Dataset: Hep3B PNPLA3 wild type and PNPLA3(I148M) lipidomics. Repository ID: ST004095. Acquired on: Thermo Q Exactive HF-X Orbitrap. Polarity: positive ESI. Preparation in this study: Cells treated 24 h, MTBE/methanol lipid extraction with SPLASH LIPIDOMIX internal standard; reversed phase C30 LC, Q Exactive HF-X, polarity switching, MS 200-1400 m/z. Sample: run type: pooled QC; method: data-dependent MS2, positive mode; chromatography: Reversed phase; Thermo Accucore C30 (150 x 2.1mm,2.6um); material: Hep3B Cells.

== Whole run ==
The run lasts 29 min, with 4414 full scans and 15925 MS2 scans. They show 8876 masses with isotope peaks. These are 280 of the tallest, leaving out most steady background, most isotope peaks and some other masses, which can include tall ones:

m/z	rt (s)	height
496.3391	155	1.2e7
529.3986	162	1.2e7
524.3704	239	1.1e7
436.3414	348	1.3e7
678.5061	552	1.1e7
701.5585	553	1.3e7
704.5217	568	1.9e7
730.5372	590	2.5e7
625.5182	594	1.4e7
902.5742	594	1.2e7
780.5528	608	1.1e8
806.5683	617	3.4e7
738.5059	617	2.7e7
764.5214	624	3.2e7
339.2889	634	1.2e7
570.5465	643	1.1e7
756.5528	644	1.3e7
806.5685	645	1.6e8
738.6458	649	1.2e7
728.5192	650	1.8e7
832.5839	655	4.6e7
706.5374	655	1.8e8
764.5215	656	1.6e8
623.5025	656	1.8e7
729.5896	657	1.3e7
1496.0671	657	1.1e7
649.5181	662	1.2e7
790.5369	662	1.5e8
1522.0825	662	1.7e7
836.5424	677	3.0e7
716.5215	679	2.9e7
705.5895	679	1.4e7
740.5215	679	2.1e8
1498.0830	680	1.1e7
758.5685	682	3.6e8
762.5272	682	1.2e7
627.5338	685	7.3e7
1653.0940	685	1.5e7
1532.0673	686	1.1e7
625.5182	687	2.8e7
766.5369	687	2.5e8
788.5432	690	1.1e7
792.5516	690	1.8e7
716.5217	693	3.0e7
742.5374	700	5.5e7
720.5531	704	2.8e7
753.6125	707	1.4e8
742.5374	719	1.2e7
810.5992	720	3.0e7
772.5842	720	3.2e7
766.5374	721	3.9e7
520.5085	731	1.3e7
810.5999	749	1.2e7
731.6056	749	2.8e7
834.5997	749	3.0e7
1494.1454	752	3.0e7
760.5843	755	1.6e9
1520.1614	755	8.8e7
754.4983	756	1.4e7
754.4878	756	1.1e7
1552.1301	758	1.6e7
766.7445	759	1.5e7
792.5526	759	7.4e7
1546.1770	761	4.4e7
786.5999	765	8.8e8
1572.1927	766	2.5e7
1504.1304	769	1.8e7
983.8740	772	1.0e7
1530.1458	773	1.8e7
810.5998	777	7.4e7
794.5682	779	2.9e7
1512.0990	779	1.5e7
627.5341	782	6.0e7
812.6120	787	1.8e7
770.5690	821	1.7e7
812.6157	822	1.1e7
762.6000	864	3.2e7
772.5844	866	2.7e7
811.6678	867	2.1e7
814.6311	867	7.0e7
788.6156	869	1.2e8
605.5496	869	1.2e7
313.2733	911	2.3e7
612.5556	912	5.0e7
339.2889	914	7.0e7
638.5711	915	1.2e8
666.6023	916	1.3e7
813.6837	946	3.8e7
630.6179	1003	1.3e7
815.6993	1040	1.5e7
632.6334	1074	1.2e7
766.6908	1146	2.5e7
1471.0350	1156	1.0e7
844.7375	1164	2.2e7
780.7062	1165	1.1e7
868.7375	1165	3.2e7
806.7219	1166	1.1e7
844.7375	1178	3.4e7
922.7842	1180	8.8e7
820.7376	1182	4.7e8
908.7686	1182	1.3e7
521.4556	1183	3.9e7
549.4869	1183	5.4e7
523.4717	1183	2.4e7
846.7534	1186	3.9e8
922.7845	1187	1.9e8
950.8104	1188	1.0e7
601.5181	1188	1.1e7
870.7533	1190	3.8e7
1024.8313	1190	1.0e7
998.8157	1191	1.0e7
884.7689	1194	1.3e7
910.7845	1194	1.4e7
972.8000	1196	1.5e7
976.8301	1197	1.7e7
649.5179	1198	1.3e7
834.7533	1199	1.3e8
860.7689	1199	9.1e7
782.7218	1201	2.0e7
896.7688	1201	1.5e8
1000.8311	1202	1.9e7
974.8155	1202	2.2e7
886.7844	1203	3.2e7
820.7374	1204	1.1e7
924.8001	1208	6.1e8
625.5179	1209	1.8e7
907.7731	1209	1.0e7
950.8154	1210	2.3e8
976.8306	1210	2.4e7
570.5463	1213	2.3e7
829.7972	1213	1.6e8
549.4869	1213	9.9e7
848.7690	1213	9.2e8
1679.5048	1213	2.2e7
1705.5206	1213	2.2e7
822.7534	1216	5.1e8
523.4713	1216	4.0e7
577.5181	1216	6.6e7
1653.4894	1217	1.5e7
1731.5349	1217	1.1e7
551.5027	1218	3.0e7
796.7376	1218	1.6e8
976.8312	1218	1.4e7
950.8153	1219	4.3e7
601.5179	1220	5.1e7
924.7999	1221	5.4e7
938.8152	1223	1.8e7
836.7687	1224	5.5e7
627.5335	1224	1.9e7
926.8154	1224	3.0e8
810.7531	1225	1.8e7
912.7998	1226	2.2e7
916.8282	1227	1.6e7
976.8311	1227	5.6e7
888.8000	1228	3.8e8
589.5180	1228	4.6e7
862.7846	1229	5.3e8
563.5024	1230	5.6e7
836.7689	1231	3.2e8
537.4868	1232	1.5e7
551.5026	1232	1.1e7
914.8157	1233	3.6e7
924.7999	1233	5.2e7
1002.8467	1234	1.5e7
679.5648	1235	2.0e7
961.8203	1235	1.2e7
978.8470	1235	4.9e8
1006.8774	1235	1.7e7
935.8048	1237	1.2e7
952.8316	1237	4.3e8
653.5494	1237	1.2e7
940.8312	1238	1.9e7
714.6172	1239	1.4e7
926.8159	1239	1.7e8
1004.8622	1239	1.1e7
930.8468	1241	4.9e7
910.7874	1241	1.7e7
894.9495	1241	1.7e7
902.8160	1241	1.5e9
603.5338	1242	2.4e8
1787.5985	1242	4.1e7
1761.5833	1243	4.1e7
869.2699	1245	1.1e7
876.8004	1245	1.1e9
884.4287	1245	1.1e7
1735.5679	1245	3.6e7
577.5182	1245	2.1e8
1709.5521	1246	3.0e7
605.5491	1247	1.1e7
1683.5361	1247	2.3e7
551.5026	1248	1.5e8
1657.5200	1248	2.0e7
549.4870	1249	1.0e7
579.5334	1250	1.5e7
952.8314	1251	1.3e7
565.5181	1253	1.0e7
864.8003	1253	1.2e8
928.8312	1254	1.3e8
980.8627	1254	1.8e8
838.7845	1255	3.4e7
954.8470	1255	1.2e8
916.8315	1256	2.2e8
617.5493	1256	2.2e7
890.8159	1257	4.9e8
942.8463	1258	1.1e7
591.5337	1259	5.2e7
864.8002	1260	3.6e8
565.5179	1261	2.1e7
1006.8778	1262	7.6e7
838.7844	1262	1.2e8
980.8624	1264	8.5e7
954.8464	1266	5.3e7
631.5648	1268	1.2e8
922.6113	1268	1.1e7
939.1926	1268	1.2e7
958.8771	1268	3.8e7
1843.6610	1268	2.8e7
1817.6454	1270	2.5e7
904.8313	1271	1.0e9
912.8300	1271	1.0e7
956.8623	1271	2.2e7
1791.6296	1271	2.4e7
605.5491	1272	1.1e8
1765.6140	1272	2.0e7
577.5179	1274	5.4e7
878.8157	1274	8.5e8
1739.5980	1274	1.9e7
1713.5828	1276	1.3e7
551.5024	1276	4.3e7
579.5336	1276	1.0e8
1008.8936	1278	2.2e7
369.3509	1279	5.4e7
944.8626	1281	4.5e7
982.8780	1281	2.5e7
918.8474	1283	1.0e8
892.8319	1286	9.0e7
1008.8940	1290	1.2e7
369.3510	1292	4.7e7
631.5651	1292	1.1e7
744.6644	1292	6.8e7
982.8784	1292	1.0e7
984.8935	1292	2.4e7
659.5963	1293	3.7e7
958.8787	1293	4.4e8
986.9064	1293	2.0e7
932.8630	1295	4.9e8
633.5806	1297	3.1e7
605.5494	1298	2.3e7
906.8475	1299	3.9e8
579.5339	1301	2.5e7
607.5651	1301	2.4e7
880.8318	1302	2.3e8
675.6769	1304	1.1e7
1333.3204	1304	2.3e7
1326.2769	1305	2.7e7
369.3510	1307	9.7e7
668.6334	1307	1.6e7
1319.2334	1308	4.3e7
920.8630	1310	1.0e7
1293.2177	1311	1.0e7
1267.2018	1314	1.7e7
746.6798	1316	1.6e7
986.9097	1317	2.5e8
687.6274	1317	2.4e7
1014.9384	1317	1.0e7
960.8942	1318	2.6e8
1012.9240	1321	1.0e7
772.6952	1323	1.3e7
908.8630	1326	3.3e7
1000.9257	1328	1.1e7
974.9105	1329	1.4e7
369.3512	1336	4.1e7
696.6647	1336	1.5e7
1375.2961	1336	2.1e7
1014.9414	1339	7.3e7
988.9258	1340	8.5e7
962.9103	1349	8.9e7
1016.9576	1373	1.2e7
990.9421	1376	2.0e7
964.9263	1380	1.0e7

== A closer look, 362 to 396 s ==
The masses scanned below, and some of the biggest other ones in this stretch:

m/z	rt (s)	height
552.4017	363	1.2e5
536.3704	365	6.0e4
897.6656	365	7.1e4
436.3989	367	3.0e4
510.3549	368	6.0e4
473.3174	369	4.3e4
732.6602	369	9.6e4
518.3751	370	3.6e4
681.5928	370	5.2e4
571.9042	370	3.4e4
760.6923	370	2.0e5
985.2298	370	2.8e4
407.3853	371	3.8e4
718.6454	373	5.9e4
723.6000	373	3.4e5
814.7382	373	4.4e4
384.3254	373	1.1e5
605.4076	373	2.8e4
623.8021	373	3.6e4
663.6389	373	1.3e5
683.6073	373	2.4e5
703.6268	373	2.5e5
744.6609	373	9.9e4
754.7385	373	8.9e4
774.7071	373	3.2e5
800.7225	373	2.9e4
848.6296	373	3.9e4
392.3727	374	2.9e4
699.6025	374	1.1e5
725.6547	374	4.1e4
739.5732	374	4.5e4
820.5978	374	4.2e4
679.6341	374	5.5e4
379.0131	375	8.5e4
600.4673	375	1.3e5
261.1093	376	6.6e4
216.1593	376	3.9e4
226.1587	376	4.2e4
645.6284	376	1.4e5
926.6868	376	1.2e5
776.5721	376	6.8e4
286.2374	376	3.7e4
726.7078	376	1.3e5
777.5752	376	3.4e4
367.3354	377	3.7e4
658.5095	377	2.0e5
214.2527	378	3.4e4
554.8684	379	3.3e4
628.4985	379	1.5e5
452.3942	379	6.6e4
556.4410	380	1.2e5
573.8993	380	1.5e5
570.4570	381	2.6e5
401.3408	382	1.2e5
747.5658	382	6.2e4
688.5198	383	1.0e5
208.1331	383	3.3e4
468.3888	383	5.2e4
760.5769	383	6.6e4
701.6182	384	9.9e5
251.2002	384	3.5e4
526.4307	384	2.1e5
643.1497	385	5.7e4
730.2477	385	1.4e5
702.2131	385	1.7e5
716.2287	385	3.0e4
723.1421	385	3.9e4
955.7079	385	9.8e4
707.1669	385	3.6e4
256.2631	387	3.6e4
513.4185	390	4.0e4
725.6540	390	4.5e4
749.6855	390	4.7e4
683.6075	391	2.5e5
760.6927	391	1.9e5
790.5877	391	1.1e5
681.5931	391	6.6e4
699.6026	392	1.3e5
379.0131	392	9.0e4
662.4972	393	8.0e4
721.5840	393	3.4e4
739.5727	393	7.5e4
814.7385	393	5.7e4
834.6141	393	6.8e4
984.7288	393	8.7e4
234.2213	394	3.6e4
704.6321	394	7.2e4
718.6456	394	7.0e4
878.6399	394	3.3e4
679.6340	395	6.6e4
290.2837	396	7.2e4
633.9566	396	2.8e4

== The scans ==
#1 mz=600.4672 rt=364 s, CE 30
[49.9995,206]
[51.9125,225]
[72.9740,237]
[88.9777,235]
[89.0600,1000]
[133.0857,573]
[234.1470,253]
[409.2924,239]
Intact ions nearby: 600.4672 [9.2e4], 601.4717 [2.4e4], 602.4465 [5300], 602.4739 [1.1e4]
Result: Polidocanol, CCCCCCCCCCCCOCCOCCOCCOCCOCCOCCOCCOCCOCCO or a close isomer (C30H62O10, [M+NH4]+). Estimated probability 0.93.
Chance of each structure for C30H62O10 [M+NH4]+:
Polidocanol, CCCCCCCCCCCCOCCOCCOCCOCCOCCOCCOCCOCCOCCO: 45%
CCCCCCOCCOCCOCCOCCOCCOCCOCCOCCOCCOCCCCCC: 10%
CCCCCCCOCCOCCOCCOCCOCCOCCOCCOCCOCCOCCCCC: 8%
CCCCCCCCOCCOCCOCCOCCOCCOCCOCCOCCOCCOCCCC: 3%
other: 34%
Annotated peaks:
89.0600: C4H9O2+
133.0857: C6H13O3+

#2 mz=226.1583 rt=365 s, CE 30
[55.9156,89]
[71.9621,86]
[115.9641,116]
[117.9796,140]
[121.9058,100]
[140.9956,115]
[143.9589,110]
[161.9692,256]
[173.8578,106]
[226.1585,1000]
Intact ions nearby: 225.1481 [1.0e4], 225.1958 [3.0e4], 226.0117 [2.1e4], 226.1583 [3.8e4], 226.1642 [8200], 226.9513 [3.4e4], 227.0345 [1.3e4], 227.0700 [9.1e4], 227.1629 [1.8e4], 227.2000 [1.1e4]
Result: Reads as inorganic or metal-containing ion. Estimated probability 0.80. The spectrum may be mixed.

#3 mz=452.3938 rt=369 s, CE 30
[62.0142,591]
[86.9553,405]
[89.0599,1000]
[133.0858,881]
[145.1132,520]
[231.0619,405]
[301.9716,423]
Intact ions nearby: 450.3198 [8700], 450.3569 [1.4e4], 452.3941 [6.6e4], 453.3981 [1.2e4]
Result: Ion formula probably C24H54NO6+.

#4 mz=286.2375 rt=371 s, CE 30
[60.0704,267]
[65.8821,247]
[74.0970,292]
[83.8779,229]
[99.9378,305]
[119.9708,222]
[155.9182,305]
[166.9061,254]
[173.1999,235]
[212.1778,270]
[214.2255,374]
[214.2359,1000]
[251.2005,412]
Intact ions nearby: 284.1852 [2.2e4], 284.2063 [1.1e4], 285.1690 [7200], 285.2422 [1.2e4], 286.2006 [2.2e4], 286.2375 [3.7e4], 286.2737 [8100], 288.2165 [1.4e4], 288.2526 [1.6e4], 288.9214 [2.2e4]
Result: Neutral losses: H2O + NH3 to 251.2005.

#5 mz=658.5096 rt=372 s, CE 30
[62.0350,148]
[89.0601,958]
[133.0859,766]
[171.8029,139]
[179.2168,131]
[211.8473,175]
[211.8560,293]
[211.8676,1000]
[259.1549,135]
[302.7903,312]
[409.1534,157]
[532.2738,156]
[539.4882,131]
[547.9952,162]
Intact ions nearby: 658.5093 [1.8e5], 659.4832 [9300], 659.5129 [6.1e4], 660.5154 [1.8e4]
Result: Ion formula probably C33H72NO11+. A better scan would help confirm this. Much of the strong signal is not assigned to this ion.

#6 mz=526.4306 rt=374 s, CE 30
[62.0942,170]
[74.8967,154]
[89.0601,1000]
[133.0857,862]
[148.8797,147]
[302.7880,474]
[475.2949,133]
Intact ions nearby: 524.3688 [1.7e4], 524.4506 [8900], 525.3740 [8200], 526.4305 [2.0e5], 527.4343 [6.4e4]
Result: Ion formula probably C27H60NO8+. Estimated probability 0.55.

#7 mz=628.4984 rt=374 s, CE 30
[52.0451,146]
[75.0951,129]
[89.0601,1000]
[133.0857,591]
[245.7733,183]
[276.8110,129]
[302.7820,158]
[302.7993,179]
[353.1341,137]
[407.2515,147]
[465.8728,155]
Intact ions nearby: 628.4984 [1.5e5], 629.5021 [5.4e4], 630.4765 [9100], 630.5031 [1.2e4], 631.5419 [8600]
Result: Ion formula probably C32H70NO10+. Estimated probability 0.69.
Chance of each structure for C32H66O10 [M+NH4]+:
CCCCCCCCCCCCCCOCCOCCOCCOCCOCCOCCOCCOCCOCCO: 33%
CCCCCCCCOCCOCCOCCOCCOCCOCCOCCOCCOCCOCCCCCC: 5%
CCCCCCCOCCOCCOCCOCCOCCOCCOCCOCCOCCOCCCCCCC: 4%
other: 58%
Annotated peaks:
89.0601: C4H9O2+
133.0857: C6H13O3+

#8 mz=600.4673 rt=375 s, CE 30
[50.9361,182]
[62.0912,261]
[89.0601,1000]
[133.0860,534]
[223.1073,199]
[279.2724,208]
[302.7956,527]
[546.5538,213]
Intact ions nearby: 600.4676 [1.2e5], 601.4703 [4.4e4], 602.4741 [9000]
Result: Polidocanol, CCCCCCCCCCCCOCCOCCOCCOCCOCCOCCOCCOCCOCCO or a close isomer (C30H62O10, [M+NH4]+). Much of the strong signal is not assigned to this ion.

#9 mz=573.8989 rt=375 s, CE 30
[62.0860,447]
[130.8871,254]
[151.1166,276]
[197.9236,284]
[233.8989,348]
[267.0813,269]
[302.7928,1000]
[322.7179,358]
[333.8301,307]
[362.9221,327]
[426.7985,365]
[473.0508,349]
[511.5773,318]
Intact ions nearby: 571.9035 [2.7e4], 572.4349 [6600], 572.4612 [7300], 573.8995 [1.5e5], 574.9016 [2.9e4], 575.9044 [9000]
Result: Reads as inorganic or metal-containing ion. Estimated probability 0.65.

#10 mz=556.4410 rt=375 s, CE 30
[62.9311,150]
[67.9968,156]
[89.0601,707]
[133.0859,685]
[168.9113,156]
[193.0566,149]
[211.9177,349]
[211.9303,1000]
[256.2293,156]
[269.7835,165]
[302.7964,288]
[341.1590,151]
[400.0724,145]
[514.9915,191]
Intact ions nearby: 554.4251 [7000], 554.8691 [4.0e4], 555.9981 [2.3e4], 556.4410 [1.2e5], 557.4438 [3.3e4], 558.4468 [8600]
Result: The ion is C28H62NO9+. Much of the strong signal is not assigned to this ion.

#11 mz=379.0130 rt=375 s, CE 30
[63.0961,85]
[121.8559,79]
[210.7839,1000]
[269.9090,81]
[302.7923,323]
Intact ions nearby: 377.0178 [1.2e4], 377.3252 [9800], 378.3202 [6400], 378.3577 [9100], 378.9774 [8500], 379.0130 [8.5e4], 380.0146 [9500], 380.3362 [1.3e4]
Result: Reads as inorganic or metal-containing ion. Estimated probability 0.65.

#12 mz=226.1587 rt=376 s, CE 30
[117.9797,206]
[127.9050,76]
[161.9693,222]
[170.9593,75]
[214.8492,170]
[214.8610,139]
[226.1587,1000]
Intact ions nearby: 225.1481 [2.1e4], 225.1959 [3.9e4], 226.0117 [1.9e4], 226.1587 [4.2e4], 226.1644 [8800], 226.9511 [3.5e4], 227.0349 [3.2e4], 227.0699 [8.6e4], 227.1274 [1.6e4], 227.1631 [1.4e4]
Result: Reads as inorganic or metal-containing ion. A better scan would help confirm this. Estimated probability 0.78. The spectrum may be mixed.

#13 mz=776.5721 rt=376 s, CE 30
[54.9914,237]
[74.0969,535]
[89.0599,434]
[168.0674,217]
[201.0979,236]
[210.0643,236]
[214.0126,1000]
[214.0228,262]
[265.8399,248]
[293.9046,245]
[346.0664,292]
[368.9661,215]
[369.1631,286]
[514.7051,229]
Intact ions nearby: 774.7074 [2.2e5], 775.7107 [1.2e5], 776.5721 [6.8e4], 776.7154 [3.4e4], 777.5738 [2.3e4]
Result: Unassigned.

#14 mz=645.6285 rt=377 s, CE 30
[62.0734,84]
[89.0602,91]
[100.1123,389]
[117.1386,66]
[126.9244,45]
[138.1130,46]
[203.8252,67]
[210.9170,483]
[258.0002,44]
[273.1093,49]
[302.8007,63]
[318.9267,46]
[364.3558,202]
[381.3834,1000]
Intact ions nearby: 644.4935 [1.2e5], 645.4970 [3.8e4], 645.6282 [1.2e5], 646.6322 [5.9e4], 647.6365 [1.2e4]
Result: Not annotated.

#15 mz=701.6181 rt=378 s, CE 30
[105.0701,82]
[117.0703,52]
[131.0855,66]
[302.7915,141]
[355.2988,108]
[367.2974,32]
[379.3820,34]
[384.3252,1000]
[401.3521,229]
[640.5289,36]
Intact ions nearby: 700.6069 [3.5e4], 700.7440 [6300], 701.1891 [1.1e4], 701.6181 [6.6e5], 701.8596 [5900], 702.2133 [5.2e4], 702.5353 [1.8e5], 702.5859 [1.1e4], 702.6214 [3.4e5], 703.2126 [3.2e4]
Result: Ion formula probably C44H81N2O4+. Estimated probability 0.67.
Chance of each structure for C44H80N2O4 [M+H]+:
CCCCCCC(O)CCCCCCCCCCC(=O)NCc1cccc(CNC(=O)CCCCCCCCCCC(O)CCCCCC)c1: 32%
other: 68%
Annotated peaks:
105.0701: C8H9+
117.0703: C9H9+
131.0855: C10H11+

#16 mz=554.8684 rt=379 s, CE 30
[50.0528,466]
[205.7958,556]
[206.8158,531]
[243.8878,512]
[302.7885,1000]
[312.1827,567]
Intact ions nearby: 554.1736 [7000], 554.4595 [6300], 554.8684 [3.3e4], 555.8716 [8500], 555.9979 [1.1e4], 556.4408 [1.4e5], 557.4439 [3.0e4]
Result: Reads as inorganic or metal-containing ion. Estimated probability 0.65.

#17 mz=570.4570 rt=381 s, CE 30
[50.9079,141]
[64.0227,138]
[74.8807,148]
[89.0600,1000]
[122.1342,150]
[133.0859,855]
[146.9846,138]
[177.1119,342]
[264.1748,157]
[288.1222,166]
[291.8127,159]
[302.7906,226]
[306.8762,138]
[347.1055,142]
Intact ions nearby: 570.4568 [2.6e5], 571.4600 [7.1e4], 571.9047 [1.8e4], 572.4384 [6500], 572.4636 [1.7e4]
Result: Ion C29H64NO9+, likely [M+NH4]+ of C29H60O9; structure open. A better scan would help confirm this. Estimated probability 0.90.
Chance of each structure for C29H60O9 [M+NH4]+:
CCCCCCCCCCCC(C)OCCOCCOCCOCCOCCOCCOCCOCCO: 23%
CCCCCCCCCCCCCOCCOCCOCCOCCOCCOCCOCCOCCO: 13%
CCCCCCCCCCC(CC)OCCOCCOCCOCCOCCOCCOCCOCCO (in silico): 3%
CCCCCCC(CCCCCC)OCCOCCOCCOCCOCCOCCOCCOCCO (in silico): 3%
other: 58%
Annotated peaks:
89.0600: C4H9O2+
133.0859: C6H13O3+
177.1119: C8H17O4+

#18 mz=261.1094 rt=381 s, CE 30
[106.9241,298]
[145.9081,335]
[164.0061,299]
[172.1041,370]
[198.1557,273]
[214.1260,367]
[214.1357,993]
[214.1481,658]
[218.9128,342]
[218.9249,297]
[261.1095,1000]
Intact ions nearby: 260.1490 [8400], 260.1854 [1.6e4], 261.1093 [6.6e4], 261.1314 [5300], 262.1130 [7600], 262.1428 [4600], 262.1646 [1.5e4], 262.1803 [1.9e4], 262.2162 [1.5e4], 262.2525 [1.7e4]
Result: The ion is C10H22KO5+. This ion alone may not settle the call. Much of the strong signal is not assigned to this ion.

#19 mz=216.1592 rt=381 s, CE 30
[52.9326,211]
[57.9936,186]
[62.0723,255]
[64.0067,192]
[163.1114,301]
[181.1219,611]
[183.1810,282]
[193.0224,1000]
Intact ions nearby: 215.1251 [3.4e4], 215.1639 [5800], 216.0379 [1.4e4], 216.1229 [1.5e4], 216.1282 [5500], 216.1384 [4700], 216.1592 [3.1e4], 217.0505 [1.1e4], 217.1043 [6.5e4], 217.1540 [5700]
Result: Ion formula probably C11H22NO3+. The spectrum may be mixed.

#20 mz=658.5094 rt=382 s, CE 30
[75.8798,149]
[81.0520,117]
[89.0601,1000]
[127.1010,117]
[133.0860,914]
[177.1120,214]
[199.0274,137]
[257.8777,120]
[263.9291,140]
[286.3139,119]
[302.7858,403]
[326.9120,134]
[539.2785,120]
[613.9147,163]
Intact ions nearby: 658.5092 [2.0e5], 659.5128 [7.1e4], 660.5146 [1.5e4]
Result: Ion C33H72NO11+, likely [M+NH4]+ of C33H68O11; structure open. Estimated probability 0.74.
Chance of each structure for C33H68O11 [M+NH4]+:
C13-Alcohol-10-ethoxylate, CCCCCCCCCCCCCOCCOCCOCCOCCOCCOCCOCCOCCOCCOCCO: 14%
other: 86%
Annotated peaks:
89.0601: C4H9O2+
133.0860: C6H13O3+
177.1120: C8H17O4+

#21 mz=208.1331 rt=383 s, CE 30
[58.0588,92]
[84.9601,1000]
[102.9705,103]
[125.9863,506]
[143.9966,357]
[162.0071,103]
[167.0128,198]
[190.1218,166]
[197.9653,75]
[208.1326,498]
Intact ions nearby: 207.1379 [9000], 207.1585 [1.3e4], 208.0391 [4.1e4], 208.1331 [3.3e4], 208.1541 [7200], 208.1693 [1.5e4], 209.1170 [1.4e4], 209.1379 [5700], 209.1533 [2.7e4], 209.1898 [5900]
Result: Ion formula probably C12H18NO2+. This spectrum alone may not be enough to confirm it. Much of the strong signal is not assigned to this ion. The spectrum may be mixed.

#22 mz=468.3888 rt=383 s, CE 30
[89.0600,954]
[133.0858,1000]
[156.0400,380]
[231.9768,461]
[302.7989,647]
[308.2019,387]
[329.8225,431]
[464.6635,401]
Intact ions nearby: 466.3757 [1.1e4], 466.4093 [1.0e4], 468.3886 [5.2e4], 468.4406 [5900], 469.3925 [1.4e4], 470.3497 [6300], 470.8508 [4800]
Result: Ion formula probably C24H54NO7+. Much of the strong signal is not assigned to this ion.

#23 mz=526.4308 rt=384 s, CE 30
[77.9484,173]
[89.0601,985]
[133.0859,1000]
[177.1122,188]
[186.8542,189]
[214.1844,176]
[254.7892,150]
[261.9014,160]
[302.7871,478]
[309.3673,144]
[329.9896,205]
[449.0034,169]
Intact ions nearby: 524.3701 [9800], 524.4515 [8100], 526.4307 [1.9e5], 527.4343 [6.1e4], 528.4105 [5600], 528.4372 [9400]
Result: Ion formula probably C27H60NO8+. This spectrum alone may not be enough to confirm it. Estimated probability 0.76.
Chance of each structure for C27H56O8 [M+NH4]+:
CCCCCCCCCCCCCOCCOCCOCCOCCOCCOCCOCCO: 13%
CC(C)CCCCCCCCCCOCCOCCOCCOCCOCCOCCOCCO: 10%
other: 77%

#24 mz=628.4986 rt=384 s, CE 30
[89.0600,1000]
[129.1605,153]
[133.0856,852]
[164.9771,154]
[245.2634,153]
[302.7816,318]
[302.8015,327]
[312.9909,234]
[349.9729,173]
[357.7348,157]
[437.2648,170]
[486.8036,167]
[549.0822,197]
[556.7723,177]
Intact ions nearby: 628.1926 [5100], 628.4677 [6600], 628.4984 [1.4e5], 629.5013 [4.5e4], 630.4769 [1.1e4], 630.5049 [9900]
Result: Ion C32H70NO10+, likely [M+NH4]+ of C32H66O10; structure open. Much of the strong signal is not assigned to this ion.

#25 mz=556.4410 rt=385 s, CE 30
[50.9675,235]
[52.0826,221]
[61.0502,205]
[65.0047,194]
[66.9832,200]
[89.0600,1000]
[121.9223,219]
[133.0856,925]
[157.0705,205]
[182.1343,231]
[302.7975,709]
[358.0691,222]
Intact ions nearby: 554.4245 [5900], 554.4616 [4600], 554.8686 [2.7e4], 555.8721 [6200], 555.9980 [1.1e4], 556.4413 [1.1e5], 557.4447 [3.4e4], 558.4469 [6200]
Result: Ion formula probably C28H62NO9+. Much of the strong signal is not assigned to this ion.

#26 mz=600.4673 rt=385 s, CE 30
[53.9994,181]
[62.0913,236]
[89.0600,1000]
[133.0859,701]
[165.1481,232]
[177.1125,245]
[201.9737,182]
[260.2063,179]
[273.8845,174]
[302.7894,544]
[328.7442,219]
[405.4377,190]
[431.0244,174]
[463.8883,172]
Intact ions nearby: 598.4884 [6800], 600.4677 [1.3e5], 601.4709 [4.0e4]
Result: Polidocanol, CCCCCCCCCCCCOCCOCCOCCOCCOCCOCCOCCOCCOCCO or a close isomer (C30H62O10, [M+NH4]+).

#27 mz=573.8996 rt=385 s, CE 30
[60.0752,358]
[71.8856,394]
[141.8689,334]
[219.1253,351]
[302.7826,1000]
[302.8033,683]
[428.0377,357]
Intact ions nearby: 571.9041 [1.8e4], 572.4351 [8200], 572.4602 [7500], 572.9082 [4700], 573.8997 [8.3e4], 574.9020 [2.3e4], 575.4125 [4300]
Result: Reads as inorganic or metal-containing ion. Estimated probability 0.65.

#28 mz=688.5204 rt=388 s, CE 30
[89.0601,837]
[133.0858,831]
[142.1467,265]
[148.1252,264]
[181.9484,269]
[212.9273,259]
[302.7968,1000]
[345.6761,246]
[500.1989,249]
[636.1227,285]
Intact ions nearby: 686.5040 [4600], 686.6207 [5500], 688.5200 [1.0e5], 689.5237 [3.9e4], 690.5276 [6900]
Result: No confident match or formula.

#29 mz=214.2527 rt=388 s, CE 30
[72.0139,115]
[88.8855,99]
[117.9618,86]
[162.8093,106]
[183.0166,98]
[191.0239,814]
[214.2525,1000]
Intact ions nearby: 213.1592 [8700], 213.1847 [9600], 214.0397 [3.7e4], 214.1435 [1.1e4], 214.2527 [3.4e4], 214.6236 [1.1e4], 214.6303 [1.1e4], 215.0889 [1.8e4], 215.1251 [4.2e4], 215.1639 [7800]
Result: Ion formula probably C14H32N+. The spectrum may be mixed.

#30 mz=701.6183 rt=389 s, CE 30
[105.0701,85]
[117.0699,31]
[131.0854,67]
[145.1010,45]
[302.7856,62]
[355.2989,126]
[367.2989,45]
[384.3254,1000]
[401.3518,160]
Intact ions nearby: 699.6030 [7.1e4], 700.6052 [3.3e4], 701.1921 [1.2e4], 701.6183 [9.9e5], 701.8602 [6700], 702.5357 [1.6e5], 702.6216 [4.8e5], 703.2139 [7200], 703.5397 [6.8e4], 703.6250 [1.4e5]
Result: Ion formula probably C44H81N2O4+. Estimated probability 0.67.
Chance of each structure for C44H80N2O4 [M+H]+:
CCCCCCC(O)CCCCCCCCCCC(=O)NCc1cccc(CNC(=O)CCCCCCCCCCC(O)CCCCCC)c1: 32%
other: 68%
Annotated peaks:
105.0701: C8H9+
131.0854: C10H11+
145.1010: C11H13+

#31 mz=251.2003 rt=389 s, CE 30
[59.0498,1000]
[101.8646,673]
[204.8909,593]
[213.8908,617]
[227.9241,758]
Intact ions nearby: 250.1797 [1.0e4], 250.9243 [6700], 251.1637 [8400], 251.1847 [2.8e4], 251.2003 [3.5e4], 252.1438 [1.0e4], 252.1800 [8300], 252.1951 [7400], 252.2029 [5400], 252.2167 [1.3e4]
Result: Ion formula probably C16H27O2+. Much of the strong signal is not assigned to this ion. The spectrum may be mixed.

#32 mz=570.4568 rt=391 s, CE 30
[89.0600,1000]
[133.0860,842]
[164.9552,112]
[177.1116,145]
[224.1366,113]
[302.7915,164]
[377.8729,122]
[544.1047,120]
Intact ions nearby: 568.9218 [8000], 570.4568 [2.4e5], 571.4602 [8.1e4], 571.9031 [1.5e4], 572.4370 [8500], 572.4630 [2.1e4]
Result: Ion formula probably C29H64NO9+. This spectrum alone may not be enough to confirm it. Estimated probability 0.75.
Annotated peaks:
89.0600: C4H9O2+
133.0860: C6H13O3+
177.1116: C8H17O4+

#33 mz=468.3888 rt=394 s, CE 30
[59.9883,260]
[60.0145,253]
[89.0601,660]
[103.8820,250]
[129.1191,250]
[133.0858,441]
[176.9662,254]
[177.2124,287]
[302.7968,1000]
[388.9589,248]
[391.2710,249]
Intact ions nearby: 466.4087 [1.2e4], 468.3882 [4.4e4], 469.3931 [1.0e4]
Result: Ion formula probably C24H54NO7+. Much of the strong signal is not assigned to this ion.

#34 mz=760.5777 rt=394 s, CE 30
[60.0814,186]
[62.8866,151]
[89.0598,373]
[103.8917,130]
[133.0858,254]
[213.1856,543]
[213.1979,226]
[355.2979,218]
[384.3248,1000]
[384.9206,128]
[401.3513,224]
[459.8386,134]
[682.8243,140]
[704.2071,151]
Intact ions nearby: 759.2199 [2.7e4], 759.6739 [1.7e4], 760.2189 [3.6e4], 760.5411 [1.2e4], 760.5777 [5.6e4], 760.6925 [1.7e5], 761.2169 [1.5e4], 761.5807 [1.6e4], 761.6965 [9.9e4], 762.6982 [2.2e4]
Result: Unknown. The spectrum may be mixed.

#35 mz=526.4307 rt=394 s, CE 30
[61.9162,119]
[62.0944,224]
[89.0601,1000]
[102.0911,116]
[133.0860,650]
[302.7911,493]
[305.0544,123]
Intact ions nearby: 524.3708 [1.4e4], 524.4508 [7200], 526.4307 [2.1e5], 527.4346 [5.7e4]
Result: Ion formula probably C27H60NO8+. Estimated probability 0.55.

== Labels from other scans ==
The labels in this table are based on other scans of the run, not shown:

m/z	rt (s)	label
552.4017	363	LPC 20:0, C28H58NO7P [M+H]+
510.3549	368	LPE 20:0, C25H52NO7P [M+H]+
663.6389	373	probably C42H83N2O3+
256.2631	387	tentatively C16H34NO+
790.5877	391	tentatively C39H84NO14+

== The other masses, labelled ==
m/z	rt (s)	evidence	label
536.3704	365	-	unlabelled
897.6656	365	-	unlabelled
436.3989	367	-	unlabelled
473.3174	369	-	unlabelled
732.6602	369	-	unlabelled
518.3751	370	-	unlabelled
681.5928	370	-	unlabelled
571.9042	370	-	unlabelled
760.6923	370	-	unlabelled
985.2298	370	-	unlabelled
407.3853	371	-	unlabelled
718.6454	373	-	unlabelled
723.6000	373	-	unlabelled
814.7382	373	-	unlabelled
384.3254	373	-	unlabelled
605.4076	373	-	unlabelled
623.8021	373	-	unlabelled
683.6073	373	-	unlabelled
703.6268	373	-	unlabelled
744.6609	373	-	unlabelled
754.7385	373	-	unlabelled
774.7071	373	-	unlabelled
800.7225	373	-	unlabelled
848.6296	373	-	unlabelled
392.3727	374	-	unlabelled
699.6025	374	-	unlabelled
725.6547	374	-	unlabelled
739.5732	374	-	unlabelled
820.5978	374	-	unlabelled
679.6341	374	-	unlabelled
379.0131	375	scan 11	probably an inorganic or metal-containing ion
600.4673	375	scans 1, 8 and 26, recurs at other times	Polidocanol or an isomer, C30H62O10 [M+NH4]+, usually a lab contaminant (perhaps background, or a peak's tail)
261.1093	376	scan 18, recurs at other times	probably C10H22KO5+ (the spectrum may be mixed) (perhaps background, or a peak's tail)
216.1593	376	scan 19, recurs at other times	tentatively C11H22NO3+ (the spectrum may be mixed) (perhaps background, or a peak's tail)
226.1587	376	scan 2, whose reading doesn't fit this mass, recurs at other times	unlabelled (perhaps background, or a peak's tail)
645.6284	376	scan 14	unlabelled
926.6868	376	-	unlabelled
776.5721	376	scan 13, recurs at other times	unlabelled (perhaps background, or a peak's tail)
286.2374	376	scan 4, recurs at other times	unlabelled (perhaps background, or a peak's tail)
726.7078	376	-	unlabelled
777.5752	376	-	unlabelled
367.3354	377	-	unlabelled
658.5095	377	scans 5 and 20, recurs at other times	probably C33H68O11 [M+NH4]+ (perhaps background, or a peak's tail)
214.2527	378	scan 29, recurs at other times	tentatively C14H32N+ (the spectrum may be mixed) (perhaps background, or a peak's tail)
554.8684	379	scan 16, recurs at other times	probably an inorganic or metal-containing ion (perhaps background, or a peak's tail)
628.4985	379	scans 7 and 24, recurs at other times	probably C32H66O10 [M+NH4]+ (the spectrum may be mixed) (perhaps background, or a peak's tail)
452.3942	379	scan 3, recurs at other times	tentatively C24H54NO6+ (perhaps background, or a peak's tail)
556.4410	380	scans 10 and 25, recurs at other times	probably C28H62NO9+ (the spectrum may be mixed) (perhaps background, or a peak's tail)
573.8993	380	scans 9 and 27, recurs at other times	probably an inorganic or metal-containing ion (perhaps background, or a peak's tail)
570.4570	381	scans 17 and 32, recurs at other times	probably C29H60O9 [M+NH4]+ (perhaps background, or a peak's tail)
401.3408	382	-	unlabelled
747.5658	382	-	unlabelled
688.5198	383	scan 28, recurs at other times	unlabelled (perhaps background, or a peak's tail)
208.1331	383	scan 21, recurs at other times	tentatively C12H18NO2+ (the spectrum may be mixed) (perhaps background, or a peak's tail)
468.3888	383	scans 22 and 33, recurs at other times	tentatively C24H54NO7+ (the spectrum may be mixed) (perhaps background, or a peak's tail)
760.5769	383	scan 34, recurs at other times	unlabelled (perhaps background, or a peak's tail)
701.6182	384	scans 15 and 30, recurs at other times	tentatively C44H81N2O4+ (perhaps background, or a peak's tail)
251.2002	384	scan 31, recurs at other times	tentatively C16H27O2+ (the spectrum may be mixed) (perhaps background, or a peak's tail)
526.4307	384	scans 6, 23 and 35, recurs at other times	tentatively C27H60NO8+ (perhaps background, or a peak's tail)
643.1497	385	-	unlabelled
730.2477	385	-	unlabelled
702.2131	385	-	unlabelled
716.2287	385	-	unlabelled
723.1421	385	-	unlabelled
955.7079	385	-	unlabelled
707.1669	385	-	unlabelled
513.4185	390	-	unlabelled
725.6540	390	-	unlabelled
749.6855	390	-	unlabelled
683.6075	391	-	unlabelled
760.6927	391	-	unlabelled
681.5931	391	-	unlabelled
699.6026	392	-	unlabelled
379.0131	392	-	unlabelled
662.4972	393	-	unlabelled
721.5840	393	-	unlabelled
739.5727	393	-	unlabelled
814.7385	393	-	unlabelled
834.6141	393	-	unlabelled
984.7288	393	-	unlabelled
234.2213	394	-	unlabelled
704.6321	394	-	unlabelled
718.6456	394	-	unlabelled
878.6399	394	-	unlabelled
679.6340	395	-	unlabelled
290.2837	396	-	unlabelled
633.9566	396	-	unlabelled